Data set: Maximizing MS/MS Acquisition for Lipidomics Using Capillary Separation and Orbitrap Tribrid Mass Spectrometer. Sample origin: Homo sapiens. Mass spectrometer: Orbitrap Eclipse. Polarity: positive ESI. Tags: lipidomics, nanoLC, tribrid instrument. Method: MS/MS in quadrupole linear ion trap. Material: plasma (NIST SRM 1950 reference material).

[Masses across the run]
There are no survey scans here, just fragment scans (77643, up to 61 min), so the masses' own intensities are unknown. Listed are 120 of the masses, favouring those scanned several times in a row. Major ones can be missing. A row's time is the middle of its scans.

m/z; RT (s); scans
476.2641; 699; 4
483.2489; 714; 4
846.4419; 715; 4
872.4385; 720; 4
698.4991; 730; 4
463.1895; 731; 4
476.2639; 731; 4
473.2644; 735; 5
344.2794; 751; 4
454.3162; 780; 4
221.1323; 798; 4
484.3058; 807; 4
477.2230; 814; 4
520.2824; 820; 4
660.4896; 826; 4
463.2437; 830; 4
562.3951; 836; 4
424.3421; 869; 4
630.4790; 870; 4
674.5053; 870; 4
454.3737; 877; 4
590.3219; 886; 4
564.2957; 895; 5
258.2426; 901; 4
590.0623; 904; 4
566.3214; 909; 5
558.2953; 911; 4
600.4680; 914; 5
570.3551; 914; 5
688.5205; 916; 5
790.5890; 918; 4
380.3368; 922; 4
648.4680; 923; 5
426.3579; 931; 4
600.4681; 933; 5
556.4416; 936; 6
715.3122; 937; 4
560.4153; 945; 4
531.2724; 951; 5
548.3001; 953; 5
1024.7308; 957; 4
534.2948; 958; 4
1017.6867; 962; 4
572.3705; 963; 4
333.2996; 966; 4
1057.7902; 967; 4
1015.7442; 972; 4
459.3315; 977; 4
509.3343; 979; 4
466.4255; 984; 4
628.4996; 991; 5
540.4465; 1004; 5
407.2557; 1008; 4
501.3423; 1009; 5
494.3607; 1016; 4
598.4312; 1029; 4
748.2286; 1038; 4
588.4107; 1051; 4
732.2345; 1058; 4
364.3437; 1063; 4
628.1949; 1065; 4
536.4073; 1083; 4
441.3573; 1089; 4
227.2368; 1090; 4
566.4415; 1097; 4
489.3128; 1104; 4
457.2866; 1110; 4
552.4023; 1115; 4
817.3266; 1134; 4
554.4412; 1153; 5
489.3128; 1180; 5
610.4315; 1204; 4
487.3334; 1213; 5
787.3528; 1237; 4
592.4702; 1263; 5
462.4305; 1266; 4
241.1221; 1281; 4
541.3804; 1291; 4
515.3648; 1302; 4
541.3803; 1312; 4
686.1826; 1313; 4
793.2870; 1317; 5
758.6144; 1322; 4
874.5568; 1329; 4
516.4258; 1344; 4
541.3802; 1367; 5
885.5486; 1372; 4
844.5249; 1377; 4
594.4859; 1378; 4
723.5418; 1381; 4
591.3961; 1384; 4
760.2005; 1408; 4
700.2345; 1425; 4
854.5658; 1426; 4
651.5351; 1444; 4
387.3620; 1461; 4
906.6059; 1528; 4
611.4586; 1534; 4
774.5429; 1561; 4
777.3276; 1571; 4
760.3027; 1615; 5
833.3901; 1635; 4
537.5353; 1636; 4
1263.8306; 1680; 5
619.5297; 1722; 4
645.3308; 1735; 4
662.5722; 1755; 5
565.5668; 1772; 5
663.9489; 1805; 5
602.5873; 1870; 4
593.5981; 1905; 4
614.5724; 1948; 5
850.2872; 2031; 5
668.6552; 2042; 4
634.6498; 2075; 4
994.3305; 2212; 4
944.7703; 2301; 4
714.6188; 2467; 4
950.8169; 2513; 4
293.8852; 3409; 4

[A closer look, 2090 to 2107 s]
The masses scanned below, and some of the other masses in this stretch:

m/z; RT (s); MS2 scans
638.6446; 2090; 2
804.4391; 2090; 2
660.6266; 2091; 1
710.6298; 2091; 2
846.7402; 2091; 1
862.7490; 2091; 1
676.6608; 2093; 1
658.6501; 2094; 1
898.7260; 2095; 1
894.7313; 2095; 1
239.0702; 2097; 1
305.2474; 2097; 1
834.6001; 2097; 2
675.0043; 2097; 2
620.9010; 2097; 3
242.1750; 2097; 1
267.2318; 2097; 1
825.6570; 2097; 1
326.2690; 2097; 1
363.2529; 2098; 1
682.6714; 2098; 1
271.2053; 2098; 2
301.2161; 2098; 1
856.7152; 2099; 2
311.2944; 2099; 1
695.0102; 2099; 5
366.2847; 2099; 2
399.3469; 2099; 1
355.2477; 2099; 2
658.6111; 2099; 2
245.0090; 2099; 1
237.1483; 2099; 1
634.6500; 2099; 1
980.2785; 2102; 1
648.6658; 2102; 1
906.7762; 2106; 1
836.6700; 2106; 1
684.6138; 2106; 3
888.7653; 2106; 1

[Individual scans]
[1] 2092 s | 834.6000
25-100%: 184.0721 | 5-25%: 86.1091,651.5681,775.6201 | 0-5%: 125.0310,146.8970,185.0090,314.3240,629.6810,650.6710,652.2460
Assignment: Lipid: PC 40:6 (C48H84NO8P, [M+H]+).
Peak formulas, by exact mass: 184.0721 C5H15NO4P+

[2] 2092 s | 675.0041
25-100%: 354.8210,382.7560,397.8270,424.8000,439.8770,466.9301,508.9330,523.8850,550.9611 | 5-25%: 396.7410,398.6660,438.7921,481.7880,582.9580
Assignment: Reads as inorganic or metal-containing ion.

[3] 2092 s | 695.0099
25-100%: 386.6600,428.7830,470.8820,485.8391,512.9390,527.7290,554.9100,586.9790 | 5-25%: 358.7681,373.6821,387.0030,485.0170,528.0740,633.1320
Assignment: Reads as inorganic or metal-containing ion.

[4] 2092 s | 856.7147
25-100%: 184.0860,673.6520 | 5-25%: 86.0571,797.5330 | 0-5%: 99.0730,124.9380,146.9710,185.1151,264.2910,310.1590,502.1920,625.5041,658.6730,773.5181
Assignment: Tentatively the lipid PC O-42:2 (C50H98NO7P, [M+H]+). This scan alone may not settle the call.
Peak formulas, by exact mass: 673.6520 C48H83N+•

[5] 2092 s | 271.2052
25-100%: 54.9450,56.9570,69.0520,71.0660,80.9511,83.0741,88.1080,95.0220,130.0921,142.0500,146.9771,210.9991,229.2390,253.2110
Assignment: No confident formula. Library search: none.

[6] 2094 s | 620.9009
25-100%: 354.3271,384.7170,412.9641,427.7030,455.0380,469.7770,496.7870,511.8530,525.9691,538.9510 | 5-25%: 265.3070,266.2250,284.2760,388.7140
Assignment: Reads as inorganic or metal-containing ion.

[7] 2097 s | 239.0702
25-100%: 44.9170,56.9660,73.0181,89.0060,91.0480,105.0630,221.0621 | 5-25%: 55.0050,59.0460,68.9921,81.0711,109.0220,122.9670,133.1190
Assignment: No confident formula. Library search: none.

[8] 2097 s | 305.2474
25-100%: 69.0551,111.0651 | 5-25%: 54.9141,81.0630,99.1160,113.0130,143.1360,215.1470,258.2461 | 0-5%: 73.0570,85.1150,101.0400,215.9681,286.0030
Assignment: Best ion formula, uncertain: C20H33O2+. Some main peaks are unassigned, so the spectrum may be mixed.

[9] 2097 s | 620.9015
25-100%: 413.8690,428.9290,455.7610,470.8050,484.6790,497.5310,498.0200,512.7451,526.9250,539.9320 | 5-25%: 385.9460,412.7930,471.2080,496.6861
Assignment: Reads as inorganic or metal-containing ion.

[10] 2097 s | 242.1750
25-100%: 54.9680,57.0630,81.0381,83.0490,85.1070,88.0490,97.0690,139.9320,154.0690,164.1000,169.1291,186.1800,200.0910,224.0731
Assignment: No confident formula. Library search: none.

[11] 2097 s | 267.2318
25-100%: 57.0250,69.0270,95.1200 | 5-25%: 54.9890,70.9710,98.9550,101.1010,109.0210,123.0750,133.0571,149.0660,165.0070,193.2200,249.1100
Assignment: Best ion formula, uncertain: C17H31O2+. Some main peaks are unassigned, so the spectrum may be mixed.

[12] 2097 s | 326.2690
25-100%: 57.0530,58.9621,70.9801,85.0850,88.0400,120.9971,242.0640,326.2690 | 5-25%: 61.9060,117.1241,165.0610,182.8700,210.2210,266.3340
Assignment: Best ion formula, uncertain: C19H36NO3+. Some main peaks are unassigned, so the spectrum may be mixed.

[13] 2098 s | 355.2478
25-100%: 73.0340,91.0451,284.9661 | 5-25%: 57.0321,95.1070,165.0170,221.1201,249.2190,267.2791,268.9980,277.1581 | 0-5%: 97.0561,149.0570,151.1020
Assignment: Best ion formula, uncertain: C20H35O5+. This ion alone may not settle the call. Some main peaks are unassigned, so the spectrum may be mixed.

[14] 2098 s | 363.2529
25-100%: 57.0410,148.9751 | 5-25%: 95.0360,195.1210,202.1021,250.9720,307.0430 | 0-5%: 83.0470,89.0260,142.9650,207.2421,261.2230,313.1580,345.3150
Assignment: Best ion formula, uncertain: C22H35O4+. Some main peaks are unassigned, so the spectrum may be mixed.

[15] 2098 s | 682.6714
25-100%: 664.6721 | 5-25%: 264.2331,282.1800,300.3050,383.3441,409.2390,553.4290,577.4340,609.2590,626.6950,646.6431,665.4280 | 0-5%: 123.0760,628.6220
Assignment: Ion formula C43H88NO4+; adduct and structure open. This scan alone may not settle the call. Some main peaks are unassigned, so the spectrum may be mixed.

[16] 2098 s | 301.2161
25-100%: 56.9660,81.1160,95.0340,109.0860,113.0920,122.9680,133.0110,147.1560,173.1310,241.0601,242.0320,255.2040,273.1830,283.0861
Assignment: Best ion formula, uncertain: C20H29O2+. Some main peaks are unassigned, so the spectrum may be mixed.

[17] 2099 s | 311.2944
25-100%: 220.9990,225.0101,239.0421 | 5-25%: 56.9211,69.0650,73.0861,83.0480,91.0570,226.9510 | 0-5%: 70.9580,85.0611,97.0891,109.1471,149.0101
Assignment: Best ion formula, uncertain: C20H39O2+. Some main peaks are unassigned, so the spectrum may be mixed.

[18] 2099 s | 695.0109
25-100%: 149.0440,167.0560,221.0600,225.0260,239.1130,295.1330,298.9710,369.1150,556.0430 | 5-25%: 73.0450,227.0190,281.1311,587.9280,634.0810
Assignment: No confident formula. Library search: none.

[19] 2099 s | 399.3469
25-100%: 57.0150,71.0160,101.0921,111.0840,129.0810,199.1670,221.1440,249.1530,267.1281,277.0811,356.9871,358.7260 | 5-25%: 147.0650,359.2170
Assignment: Best ion formula, uncertain: C24H47O4+. Some main peaks are unassigned, so the spectrum may be mixed.

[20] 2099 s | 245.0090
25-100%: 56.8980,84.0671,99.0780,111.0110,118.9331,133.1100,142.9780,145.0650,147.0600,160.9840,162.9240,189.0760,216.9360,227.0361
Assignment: No confident formula. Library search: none.

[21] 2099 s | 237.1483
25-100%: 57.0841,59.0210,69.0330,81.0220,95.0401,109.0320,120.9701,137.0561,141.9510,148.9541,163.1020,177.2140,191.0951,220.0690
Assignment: Mass differences fit C6H12O6 to 57.0841. No confident formula. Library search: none.

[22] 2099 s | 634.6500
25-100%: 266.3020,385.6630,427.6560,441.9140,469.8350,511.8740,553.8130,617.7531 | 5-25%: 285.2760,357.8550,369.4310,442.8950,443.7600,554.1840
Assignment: Reads as inorganic or metal-containing ion.

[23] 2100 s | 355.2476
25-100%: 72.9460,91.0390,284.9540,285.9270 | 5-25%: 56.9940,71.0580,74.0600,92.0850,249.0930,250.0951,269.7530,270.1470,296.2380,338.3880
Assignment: Best ion formula, uncertain: C20H35O5+. This ion alone may not settle the call. Some main peaks are unassigned, so the spectrum may be mixed.

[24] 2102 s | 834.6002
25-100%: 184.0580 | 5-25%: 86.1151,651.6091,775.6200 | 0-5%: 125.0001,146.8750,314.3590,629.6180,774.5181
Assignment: Best ion formula, uncertain: C48H85NO8P+.

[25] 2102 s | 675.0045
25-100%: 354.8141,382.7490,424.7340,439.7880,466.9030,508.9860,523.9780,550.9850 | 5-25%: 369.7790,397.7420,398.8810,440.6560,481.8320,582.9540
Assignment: Reads as inorganic or metal-containing ion.

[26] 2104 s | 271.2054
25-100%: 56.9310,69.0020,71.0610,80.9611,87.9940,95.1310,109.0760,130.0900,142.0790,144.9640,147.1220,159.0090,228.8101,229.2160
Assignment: No confident formula. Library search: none.

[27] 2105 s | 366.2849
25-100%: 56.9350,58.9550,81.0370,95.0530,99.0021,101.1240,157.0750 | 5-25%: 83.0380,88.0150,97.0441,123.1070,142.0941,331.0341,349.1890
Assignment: No confident formula. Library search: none.

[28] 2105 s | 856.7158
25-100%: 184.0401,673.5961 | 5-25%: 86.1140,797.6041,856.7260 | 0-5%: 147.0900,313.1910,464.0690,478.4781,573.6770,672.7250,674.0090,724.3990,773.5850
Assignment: Best ion formula, uncertain: C50H99NO7P+. This scan alone may not settle the call.

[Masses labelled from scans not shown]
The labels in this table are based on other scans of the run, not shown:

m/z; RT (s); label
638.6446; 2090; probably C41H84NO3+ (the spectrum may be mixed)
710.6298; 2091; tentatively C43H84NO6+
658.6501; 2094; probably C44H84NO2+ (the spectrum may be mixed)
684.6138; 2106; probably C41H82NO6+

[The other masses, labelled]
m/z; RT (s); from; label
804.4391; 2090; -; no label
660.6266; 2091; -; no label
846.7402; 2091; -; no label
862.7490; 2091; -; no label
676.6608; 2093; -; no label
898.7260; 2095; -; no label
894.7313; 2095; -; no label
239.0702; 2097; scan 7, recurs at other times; no label (perhaps background, or a peak's tail)
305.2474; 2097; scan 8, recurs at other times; tentatively C20H33O2+ (the spectrum may be mixed) (perhaps background, or a peak's tail)
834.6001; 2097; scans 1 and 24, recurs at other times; PC 40:6, C48H84NO8P [M+H]+ (perhaps background, or a peak's tail)
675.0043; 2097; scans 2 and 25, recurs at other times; probably an inorganic or metal-containing ion (perhaps background, or a peak's tail)
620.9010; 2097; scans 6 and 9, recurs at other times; probably an inorganic or metal-containing ion (perhaps background, or a peak's tail)
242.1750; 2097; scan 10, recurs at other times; no label (perhaps background, or a peak's tail)
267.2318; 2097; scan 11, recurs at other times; tentatively C17H31O2+ (the spectrum may be mixed) (perhaps background, or a peak's tail)
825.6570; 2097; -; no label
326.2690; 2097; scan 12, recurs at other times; tentatively C19H36NO3+ (the spectrum may be mixed) (perhaps background, or a peak's tail)
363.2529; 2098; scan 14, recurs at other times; tentatively C22H35O4+ (the spectrum may be mixed) (perhaps background, or a peak's tail)
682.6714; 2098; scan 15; probably C43H88NO4+ (the spectrum may be mixed)
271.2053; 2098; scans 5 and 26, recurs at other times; no label (perhaps background, or a peak's tail)
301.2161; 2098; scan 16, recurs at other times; tentatively C20H29O2+ (the spectrum may be mixed) (perhaps background, or a peak's tail)
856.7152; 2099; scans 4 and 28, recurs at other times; tentatively PC O-42:2, C50H98NO7P [M+H]+ (perhaps background, or a peak's tail)
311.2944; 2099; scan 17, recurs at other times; tentatively C20H39O2+ (the spectrum may be mixed) (perhaps background, or a peak's tail)
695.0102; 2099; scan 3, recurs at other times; probably an inorganic or metal-containing ion (perhaps background, or a peak's tail)
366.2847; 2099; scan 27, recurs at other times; no label (perhaps background, or a peak's tail)
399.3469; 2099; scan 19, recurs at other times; tentatively C24H47O4+ (the spectrum may be mixed) (perhaps background, or a peak's tail)
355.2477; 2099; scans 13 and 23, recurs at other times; tentatively C20H35O5+ (the spectrum may be mixed) (perhaps background, or a peak's tail)
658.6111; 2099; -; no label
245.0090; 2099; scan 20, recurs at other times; no label (perhaps background, or a peak's tail)
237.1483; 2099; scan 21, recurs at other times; no label (perhaps background, or a peak's tail)
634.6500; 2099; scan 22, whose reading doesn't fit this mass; no label
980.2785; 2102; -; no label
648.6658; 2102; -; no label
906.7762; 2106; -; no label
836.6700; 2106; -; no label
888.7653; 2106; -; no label